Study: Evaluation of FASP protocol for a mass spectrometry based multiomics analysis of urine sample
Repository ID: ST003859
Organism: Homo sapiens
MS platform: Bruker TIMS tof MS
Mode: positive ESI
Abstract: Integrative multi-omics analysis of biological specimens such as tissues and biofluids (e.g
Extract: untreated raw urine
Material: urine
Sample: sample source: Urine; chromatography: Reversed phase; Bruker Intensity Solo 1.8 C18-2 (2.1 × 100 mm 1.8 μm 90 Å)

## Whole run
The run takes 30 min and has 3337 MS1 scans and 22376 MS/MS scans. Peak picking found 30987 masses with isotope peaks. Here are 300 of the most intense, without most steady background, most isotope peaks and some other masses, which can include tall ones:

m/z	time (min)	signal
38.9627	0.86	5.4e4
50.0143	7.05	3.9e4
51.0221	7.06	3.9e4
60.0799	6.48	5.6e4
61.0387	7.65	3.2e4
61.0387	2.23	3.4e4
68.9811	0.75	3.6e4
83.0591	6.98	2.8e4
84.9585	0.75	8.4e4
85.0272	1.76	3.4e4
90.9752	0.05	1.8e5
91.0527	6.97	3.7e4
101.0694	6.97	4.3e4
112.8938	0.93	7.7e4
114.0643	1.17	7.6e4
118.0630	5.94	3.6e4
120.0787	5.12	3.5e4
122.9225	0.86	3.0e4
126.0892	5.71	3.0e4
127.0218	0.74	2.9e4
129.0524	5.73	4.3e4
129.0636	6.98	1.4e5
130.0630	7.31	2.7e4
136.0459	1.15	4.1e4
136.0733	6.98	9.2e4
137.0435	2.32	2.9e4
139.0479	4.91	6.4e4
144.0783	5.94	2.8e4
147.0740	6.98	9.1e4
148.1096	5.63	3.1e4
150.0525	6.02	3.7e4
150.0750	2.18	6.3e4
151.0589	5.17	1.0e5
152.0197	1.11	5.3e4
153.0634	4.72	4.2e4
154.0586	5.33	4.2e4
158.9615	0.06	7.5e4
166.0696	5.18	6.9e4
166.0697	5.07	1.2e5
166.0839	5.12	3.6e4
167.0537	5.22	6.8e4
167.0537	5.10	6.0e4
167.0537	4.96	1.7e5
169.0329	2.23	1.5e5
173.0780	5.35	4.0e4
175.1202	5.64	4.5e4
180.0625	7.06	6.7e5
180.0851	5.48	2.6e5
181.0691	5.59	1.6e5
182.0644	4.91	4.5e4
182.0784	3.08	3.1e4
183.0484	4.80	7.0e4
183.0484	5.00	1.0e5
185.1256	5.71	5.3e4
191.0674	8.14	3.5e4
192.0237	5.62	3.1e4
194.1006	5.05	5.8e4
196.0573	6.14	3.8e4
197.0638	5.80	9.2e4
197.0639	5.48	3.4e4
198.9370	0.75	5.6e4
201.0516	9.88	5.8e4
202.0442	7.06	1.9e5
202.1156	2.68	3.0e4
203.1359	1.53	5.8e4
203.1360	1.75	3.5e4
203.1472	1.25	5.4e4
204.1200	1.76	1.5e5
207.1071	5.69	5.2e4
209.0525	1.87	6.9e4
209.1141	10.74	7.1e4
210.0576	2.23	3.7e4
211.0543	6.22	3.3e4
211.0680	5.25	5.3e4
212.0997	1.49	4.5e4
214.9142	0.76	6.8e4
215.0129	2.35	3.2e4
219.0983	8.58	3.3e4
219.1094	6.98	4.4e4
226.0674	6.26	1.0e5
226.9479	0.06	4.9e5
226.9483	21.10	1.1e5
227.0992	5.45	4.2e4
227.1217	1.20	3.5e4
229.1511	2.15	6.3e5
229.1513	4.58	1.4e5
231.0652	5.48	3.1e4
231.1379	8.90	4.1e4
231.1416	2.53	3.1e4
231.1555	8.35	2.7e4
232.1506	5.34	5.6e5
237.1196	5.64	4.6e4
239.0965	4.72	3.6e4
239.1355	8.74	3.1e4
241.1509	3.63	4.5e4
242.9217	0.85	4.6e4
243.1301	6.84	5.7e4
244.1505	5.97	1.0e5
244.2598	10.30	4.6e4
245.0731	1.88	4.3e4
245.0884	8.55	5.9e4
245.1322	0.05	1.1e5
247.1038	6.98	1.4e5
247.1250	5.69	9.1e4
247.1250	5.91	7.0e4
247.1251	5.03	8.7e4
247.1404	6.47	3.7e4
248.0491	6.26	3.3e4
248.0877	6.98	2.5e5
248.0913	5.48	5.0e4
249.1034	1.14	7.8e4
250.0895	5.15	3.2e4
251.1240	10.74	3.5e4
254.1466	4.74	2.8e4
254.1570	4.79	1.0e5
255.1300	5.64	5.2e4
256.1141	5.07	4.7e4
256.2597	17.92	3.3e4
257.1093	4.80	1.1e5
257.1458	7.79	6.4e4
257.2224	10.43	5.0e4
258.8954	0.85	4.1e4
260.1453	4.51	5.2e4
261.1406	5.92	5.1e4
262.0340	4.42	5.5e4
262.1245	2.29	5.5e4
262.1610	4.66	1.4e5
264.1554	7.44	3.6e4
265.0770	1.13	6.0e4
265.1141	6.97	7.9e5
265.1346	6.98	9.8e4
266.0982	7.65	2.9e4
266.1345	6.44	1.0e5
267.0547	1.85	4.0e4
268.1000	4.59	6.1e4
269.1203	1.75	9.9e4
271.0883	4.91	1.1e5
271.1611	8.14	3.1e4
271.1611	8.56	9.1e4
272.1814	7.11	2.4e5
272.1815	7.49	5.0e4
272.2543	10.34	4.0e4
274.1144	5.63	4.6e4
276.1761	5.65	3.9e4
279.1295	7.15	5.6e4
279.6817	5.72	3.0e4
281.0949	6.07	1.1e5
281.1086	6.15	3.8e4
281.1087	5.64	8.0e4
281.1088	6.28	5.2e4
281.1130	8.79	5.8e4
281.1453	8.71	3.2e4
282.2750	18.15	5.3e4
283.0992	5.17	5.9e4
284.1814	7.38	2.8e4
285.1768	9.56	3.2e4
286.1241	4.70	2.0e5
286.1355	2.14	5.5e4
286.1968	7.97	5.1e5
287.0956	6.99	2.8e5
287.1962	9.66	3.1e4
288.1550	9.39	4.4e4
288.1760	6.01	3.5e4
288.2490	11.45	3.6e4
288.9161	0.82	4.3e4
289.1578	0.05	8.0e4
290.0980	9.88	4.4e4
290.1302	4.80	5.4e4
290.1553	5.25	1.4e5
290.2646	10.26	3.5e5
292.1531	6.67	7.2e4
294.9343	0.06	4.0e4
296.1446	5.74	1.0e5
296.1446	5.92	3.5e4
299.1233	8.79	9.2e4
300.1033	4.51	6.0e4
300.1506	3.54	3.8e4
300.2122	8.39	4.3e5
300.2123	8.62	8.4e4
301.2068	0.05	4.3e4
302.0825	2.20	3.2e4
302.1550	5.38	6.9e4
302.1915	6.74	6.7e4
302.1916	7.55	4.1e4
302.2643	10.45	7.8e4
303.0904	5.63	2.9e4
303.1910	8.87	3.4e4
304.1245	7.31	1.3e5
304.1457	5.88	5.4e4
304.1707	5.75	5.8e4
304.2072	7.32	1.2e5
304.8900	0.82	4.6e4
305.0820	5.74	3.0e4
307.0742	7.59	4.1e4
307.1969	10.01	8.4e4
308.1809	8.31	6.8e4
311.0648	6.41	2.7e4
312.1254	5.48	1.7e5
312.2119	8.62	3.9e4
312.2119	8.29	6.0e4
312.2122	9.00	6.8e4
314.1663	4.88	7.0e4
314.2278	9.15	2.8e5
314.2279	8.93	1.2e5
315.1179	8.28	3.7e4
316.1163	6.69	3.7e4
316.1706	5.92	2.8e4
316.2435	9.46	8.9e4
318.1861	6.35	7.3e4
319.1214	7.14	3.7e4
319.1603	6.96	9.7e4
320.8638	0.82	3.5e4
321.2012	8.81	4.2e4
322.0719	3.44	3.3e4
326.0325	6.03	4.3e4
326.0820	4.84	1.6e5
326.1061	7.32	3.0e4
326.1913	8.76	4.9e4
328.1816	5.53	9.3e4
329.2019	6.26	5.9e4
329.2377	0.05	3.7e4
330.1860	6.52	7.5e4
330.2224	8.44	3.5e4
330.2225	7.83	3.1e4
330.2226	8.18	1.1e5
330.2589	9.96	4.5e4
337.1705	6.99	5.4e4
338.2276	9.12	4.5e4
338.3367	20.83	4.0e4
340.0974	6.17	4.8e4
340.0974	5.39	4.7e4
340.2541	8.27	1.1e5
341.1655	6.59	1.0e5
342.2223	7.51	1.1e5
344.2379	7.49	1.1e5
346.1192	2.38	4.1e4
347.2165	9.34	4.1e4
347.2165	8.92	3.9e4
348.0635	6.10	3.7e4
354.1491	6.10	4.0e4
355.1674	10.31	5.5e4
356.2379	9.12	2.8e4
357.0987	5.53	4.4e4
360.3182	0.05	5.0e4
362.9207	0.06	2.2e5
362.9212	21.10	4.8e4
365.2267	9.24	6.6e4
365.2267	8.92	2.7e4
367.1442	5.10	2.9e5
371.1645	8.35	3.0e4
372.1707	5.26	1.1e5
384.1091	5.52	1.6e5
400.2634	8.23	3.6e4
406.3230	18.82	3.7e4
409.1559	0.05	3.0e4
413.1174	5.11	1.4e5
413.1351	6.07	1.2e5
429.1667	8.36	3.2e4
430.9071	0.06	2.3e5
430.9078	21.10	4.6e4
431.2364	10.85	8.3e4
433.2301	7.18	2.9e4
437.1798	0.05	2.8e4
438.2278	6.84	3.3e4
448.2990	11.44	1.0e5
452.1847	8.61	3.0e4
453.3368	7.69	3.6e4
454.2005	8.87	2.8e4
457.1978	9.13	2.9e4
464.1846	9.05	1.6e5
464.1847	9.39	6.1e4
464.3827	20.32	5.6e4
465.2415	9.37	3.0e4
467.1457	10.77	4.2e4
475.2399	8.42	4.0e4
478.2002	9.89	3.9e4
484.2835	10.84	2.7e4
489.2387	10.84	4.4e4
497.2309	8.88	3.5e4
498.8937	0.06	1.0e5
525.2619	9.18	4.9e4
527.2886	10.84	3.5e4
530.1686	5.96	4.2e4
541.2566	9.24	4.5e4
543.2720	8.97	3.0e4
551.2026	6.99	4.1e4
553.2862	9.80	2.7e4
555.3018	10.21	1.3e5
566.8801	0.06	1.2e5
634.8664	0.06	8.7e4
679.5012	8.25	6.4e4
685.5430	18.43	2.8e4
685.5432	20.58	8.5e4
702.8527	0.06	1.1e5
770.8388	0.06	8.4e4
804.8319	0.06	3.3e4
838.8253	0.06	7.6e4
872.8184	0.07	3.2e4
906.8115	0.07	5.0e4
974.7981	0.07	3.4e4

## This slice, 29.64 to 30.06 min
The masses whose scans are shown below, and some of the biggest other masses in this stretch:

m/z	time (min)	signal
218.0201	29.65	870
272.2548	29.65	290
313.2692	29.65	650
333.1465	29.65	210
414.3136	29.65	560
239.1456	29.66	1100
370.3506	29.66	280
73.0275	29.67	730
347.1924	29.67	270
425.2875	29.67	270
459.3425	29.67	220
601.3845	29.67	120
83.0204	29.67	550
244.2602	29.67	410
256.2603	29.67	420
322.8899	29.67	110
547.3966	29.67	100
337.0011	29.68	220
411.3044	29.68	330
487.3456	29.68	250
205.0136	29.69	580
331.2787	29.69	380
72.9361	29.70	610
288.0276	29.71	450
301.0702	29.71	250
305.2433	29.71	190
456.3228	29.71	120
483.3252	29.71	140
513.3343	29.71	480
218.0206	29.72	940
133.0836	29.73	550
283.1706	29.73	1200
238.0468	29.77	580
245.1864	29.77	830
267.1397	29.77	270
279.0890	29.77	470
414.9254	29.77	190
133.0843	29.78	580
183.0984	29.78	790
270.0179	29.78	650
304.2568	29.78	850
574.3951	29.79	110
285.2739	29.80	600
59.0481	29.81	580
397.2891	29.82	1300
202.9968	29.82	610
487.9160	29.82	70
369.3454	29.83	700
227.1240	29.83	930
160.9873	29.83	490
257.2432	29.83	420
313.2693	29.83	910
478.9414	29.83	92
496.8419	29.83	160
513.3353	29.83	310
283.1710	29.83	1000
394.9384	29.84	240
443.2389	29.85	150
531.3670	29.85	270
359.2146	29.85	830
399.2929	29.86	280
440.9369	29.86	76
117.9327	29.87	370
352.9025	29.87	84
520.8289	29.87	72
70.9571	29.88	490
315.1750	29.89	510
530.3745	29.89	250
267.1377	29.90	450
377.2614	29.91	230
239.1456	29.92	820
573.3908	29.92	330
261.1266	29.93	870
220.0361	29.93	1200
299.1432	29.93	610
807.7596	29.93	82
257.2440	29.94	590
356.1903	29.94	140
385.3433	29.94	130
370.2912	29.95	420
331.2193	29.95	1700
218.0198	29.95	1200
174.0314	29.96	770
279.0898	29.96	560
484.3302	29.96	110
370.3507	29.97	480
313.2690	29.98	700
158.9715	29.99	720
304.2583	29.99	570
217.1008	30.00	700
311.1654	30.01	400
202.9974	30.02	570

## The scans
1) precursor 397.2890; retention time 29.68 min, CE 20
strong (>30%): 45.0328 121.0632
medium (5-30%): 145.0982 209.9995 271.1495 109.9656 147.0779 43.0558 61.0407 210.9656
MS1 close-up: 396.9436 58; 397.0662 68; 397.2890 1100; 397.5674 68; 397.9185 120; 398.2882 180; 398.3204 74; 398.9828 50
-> Fragments with one fitting formula: 45.0328 C2H5O+, 43.0558 C3H7+.

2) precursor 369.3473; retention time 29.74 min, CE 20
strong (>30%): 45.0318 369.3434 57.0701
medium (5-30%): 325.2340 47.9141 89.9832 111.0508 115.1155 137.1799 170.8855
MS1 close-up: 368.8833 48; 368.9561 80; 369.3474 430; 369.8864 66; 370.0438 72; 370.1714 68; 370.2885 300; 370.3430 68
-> Fragments with one fitting formula: 57.0701 C4H9+, 45.0318 C2H5O+. Ranked ion formulas (unconfirmed): C22H45N2O2+, score 0.15.

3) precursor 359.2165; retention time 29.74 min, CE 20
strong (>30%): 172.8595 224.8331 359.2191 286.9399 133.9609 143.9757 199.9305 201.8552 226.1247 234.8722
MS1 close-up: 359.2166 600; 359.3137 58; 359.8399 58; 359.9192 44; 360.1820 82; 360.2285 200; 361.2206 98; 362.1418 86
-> Ion formula probably C22H31O4+. This scan alone may not settle the call. Some main peaks are unassigned, so the spectrum may be mixed.

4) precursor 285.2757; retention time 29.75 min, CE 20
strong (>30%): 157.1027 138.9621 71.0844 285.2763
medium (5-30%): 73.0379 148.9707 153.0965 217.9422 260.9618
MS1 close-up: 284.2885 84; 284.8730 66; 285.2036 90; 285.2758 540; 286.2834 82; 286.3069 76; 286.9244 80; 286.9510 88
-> Fragments with one fitting formula: 73.0379 C2H5N2O+, 71.0844 C5H11+.

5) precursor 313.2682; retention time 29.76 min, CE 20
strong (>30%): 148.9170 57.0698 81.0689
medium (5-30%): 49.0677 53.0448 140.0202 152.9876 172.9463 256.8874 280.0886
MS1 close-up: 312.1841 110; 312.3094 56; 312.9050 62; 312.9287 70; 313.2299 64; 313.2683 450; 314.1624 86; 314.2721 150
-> Ion formula probably C19H37O3+. This scan alone may not settle the call. Some main peaks are unassigned, so the spectrum may be mixed.

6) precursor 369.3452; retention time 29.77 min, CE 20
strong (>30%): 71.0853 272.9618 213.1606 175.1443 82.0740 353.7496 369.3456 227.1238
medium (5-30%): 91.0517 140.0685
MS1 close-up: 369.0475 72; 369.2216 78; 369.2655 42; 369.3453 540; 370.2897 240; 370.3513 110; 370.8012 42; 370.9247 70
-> Fragments with one fitting formula: 71.0853 C5H11+.

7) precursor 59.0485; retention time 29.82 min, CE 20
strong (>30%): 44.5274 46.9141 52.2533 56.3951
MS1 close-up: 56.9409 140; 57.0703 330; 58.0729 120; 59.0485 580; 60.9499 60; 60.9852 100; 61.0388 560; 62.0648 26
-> Ion formula probably C3H7O+. Possibly formed in the source. Some main peaks are unassigned, so the spectrum may be mixed.

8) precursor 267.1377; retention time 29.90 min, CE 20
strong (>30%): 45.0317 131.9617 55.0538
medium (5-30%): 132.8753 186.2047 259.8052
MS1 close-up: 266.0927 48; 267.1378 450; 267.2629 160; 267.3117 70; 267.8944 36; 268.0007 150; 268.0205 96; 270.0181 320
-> Fragments with one fitting formula: 55.0538 C4H7+, 45.0317 C2H5O+.

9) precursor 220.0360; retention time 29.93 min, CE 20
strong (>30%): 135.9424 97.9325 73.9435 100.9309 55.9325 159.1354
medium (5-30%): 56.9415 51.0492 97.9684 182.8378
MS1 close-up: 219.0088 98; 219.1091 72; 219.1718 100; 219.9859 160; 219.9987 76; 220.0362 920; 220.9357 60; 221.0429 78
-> Likely inorganic or metal-containing ion. Confidence 0.65.

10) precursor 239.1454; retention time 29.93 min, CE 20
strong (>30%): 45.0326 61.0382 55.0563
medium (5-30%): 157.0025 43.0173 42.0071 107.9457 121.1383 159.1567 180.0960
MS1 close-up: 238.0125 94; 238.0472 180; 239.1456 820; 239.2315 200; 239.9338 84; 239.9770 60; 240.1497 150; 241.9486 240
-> [M+H]+ of C10H22O6, probably pentaethylene glycol, OCCOCCOCCOCCOCCO. Confidence 0.72. Likely class: Organooxygen compounds. This scan alone may not settle the call.
Peaks:
  45.0326: C2H5O+ (loss of C8H18O5)
  43.0173: C2H3O+
Possible structures for C10H22O6 [M+H]+ (probability):
  pentaethylene glycol, OCCOCCOCCOCCOCCO: 0.72
  something else: 0.28

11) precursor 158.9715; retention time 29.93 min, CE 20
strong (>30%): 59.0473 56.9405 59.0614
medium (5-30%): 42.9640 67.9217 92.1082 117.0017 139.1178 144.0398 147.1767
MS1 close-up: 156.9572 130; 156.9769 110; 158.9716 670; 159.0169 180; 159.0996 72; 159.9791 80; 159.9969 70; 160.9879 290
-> Likely inorganic or metal-containing ion. This scan alone may not settle the call. Confidence 0.75.

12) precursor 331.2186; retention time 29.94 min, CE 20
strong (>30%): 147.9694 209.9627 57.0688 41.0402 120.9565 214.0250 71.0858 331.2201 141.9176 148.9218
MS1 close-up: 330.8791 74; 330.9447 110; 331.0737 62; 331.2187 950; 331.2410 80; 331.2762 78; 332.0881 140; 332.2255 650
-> Fragments with one fitting formula: 71.0858 C5H11+, 57.0688 C4H9+, 41.0402 C3H5+.

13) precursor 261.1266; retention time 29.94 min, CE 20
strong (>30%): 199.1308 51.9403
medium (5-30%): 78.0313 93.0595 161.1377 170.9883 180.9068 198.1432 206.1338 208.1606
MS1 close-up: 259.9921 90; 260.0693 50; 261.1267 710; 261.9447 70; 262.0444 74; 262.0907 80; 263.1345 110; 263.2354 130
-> Ion formula probably C10H22NaO6+. This ion alone may not settle the call. Some main peaks are unassigned, so the spectrum may be mixed.

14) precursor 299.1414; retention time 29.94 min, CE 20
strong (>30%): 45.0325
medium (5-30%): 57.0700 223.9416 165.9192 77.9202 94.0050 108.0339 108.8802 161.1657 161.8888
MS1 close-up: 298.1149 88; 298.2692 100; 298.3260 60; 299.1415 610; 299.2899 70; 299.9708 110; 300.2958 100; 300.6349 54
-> Fragments with one fitting formula: 161.1657 C8H21N2O+, 57.0700 C4H9+, 45.0325 C2H5O+.

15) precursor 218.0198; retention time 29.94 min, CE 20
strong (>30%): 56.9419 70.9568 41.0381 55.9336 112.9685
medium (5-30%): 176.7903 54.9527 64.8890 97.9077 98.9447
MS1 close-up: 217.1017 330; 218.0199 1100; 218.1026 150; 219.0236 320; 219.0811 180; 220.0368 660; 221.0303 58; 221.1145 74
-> Likely inorganic or metal-containing ion. Confidence 0.65.

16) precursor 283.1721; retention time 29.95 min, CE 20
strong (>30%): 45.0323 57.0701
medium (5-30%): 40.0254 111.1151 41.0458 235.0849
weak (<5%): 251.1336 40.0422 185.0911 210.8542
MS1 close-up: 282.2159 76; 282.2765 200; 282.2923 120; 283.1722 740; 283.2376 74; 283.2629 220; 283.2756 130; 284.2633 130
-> Likely formula C12H26O7 ([M+H]+, ion C12H27O7+). Confidence 0.91.
Peaks:
  111.1151: C8H15+
  57.0701: C4H9+
  45.0323: C2H5O+
Possible structures for C12H26O7 [M+H]+ (probability):
  Hexaethylene glycol, OCCOCCOCCOCCOCCOCCO: 0.28
  something else: 0.72

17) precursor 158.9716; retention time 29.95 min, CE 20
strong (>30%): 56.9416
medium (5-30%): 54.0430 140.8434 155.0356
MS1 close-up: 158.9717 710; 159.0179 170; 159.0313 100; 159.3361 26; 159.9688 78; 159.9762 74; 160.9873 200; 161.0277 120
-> Likely inorganic or metal-containing ion. Confidence 0.65.

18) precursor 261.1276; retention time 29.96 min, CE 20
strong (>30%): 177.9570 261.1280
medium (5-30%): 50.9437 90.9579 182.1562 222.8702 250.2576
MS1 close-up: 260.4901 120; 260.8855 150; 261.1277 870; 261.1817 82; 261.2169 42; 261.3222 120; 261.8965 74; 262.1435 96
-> Ion formula C10H22NaO6+; adduct and structure open. This ion alone may not settle the call. Some main peaks are unassigned, so the spectrum may be mixed.

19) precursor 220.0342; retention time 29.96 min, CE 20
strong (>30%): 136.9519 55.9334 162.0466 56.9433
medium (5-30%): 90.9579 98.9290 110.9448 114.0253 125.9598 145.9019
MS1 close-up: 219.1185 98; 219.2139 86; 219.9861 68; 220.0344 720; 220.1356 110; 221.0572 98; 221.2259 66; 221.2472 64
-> Likely inorganic or metal-containing ion. Confidence 0.65.

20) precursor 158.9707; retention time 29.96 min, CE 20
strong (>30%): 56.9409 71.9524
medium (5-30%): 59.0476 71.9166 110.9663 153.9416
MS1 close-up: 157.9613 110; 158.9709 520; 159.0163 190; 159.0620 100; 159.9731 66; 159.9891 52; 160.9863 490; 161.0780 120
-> Likely inorganic or metal-containing ion. Confidence 0.65.

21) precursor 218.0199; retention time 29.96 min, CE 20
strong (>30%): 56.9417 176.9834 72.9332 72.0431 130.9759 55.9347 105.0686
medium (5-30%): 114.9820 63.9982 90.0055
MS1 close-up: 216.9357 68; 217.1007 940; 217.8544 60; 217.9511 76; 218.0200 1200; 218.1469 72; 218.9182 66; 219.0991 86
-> Likely inorganic or metal-containing ion. Confidence 0.65.

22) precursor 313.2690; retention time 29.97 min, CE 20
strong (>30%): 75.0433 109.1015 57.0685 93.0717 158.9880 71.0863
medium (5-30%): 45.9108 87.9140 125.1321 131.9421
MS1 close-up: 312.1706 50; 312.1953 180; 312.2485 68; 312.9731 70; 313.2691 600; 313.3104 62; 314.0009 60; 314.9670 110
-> Ion formula C19H37O3+; adduct and structure open. This scan alone may not settle the call. Confidence 0.95.
Peaks:
  125.1321: C9H17+ (loss of C10H20O3)
  109.1015: C8H13+
  75.0433: C3H7O2+
  71.0863: C5H11+
  57.0685: C4H9+

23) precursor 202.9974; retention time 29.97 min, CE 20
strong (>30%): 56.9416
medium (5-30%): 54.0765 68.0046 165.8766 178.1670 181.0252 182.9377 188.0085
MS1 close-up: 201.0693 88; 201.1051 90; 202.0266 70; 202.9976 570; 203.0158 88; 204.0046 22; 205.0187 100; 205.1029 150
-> Likely inorganic or metal-containing ion. This scan alone may not settle the call. Confidence 0.78.

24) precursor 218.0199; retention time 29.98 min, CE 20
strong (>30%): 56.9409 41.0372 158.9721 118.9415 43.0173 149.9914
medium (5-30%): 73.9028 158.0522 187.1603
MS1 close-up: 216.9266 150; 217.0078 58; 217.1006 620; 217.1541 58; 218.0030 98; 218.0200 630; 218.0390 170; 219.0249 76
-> Likely inorganic or metal-containing ion. This scan alone may not settle the call. Confidence 0.78.

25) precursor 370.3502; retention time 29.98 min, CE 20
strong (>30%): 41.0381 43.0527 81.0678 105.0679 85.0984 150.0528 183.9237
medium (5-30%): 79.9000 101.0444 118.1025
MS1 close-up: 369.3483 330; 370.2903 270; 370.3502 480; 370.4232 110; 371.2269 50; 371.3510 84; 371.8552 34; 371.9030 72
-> Fragments with one fitting formula: 43.0527 C3H7+, 41.0381 C3H5+.

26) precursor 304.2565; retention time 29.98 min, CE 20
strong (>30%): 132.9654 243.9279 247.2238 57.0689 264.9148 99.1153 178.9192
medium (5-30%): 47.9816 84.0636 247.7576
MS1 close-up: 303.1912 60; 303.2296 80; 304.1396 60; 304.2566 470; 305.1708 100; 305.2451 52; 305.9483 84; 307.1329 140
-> Ion formula probably C18H35NNaO+. This ion alone may not settle the call. Some main peaks are unassigned, so the spectrum may be mixed.

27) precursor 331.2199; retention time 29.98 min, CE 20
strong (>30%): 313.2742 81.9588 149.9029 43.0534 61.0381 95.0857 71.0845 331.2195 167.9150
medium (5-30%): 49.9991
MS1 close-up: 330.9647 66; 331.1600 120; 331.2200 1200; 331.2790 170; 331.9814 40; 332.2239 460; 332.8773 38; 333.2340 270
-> Fragments with one fitting formula: 95.0857 C7H11+, 71.0845 C5H11+, 43.0534 C3H7+.

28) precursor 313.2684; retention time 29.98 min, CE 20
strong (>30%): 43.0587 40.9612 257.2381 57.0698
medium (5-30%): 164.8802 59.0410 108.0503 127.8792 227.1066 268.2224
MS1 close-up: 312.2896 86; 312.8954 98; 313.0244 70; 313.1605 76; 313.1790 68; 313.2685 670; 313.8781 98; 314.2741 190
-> Ion formula C19H37O3+; adduct and structure open. This scan alone may not settle the call. Some main peaks are unassigned, so the spectrum may be mixed.

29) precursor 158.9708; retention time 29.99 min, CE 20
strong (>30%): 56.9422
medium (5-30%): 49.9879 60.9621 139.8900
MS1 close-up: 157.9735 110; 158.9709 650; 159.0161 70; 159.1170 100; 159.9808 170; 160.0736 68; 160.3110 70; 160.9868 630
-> Likely inorganic or metal-containing ion. Confidence 0.65.

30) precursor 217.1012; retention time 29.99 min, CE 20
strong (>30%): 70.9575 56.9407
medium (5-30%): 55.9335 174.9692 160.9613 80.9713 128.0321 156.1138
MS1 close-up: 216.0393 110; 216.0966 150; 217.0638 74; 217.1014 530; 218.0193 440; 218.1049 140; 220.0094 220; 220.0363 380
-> Likely inorganic or metal-containing ion. Confidence 0.80.

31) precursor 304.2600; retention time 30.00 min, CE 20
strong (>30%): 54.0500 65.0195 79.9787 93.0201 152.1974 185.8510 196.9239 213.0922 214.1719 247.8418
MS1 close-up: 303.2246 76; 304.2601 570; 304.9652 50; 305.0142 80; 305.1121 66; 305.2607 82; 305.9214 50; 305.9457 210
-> Ion formula probably C18H35NNaO+. This ion alone may not settle the call. Some main peaks are unassigned, so the spectrum may be mixed.

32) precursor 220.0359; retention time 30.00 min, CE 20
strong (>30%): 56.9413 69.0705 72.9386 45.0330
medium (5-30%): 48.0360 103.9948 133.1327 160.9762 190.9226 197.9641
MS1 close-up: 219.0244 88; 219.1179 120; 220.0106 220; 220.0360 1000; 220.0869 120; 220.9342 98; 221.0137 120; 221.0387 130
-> Reads as iron adduct ion (FeC7H16O4+). This scan alone may not settle the call. Confidence 0.73.

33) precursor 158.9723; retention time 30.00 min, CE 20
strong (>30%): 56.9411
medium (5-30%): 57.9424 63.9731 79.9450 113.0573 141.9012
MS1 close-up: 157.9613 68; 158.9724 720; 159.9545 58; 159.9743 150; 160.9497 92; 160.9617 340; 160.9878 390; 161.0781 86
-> Likely inorganic or metal-containing ion. Confidence 0.65.

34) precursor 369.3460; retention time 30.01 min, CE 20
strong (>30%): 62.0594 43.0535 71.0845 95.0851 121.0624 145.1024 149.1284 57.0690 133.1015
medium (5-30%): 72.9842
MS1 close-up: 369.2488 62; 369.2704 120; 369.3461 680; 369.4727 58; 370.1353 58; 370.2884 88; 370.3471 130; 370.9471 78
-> Ranked ion formulas (unconfirmed): C22H45N2O2+, score 0.74. If right, neutral C22H44N2O2, [M+H]+. If C22H45N2O2+: fragments: 149.1284 C6H17N2O2+, 133.1015 C10H13+, 121.0624 C8H9O+, 95.0851 C7H11+, 71.0845 C5H11+, 62.0594 C2H8NO+, 57.0690 C4H9+, 43.0535 C3H7+.

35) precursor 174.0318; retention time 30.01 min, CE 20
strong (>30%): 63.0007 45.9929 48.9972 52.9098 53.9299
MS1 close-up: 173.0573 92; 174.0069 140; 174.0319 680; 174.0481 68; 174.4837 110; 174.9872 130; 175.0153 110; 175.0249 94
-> Ion formula probably C5H8N3O2S+. Confidence 0.60.
Possible structures for C5H7N3O2S [M+H]+ (probability):
  Tiazotic acid, Cc1nc(SCC(=O)O)n[nH]1: 0.38
  something else: 0.62

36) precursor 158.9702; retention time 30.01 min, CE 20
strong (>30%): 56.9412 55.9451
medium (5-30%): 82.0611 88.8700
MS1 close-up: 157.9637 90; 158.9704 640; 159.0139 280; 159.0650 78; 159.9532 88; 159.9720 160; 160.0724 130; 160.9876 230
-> Likely inorganic or metal-containing ion. Confidence 0.65.

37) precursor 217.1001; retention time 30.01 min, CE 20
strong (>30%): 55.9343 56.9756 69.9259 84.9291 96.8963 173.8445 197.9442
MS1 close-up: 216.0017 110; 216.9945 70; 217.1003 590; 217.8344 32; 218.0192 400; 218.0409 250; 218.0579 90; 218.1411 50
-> Likely inorganic or metal-containing ion. This scan alone may not settle the call. Confidence 0.78.

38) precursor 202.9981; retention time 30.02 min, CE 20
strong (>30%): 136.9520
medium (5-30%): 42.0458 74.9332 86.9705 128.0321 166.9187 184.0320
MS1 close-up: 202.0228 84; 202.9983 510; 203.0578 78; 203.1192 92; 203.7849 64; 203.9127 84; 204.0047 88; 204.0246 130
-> Likely inorganic or metal-containing ion. Confidence 0.65.

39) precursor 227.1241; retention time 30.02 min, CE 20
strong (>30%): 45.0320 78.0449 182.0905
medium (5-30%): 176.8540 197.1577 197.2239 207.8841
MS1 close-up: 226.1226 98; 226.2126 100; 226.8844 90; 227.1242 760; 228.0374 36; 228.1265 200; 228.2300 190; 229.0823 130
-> Ion formula probably C12H19O4+. This scan alone may not settle the call. Confidence 0.86.
Peaks:
  45.0320: C2H5O+ (loss of C10H14O3)
Possible structures for C12H18O4 [M+H]+ (probability):
  (5-acetyloxy-2,2-dimethylpent-3-ynyl) propanoate, CCC(=O)OCC(C)(C)C#CCOC(C)=O: 0.04
  2-(cyclohexa-1,5-dien-1-ylmethoxy)oxane-3,5-diol, OC1COC(OCC2=CCCC=C2)C(O)C1: 0.03
  (5-acetyloxy-2-bicyclo[2.2.1]heptanyl) propanoate, CCC(=O)OC1CC2CC1CC2OC(C)=O: 0.03
  something else: 0.90

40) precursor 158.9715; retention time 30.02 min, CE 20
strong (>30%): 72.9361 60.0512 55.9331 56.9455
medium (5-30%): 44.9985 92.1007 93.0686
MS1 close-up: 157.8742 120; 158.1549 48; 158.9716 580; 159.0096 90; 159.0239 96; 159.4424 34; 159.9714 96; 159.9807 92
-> Likely inorganic or metal-containing ion. This scan alone may not settle the call. Confidence 0.75.

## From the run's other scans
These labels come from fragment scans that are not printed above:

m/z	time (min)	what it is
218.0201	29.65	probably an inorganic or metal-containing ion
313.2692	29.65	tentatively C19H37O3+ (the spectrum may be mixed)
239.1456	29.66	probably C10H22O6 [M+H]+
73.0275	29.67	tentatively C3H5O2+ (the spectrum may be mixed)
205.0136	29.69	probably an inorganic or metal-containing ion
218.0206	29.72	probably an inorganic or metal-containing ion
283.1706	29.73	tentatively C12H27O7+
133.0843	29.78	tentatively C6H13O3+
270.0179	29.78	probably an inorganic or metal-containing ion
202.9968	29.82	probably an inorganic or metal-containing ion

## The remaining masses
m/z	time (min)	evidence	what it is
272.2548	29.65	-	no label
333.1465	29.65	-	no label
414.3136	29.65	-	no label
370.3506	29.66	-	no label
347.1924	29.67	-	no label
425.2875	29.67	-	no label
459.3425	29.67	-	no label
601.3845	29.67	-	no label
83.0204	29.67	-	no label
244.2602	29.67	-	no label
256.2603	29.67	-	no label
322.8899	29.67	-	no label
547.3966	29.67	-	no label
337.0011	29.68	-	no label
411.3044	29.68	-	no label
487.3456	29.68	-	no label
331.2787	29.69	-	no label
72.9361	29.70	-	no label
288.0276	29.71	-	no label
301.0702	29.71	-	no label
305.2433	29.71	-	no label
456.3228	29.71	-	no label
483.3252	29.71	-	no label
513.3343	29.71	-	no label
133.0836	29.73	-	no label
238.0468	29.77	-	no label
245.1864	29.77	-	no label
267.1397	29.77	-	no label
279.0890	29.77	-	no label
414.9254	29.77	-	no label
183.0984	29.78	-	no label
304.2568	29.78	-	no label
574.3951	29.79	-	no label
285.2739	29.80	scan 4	no label
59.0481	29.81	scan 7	tentatively C3H7O+ (the spectrum may be mixed)
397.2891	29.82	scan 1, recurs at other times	no label (perhaps background, or a peak's tail)
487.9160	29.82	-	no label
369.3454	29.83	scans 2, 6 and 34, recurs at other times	no label (perhaps background, or a peak's tail)
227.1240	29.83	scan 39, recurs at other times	tentatively C12H19O4+ (perhaps background, or a peak's tail)
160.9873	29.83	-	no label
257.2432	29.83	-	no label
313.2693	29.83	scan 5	tentatively C19H37O3+ (the spectrum may be mixed)
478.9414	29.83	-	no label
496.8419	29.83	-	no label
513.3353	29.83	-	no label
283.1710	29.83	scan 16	probably C12H26O7 [M+H]+
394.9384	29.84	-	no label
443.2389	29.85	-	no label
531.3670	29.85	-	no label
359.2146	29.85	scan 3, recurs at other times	tentatively C22H31O4+ (the spectrum may be mixed) (perhaps background, or a peak's tail)
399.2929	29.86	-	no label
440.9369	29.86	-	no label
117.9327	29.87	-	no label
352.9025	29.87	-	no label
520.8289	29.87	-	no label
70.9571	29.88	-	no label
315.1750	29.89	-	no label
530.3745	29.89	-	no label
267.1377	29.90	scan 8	no label
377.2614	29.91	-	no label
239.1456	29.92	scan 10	likely pentaethylene glycol, C10H22O6 [M+H]+, usually a lab contaminant
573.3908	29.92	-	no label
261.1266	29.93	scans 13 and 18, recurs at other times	tentatively C10H22NaO6+ (the spectrum may be mixed) (perhaps background, or a peak's tail)
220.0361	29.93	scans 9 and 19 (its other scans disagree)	probably an inorganic or metal-containing ion
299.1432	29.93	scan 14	no label
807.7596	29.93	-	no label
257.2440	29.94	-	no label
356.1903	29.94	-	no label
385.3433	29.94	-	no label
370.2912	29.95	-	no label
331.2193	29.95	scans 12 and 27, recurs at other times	no label (perhaps background, or a peak's tail)
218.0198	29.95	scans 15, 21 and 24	probably an inorganic or metal-containing ion
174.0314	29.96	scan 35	tentatively C5H8N3O2S+
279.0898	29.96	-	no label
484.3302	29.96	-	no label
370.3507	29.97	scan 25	no label
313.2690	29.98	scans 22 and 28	probably C19H37O3+
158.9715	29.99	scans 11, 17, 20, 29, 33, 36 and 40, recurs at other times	probably an inorganic or metal-containing ion (perhaps background, or a peak's tail)
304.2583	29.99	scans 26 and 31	tentatively C18H35NNaO+ (the spectrum may be mixed)
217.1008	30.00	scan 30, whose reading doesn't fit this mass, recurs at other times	no label (perhaps background, or a peak's tail)
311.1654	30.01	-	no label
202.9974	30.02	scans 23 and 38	probably an inorganic or metal-containing ion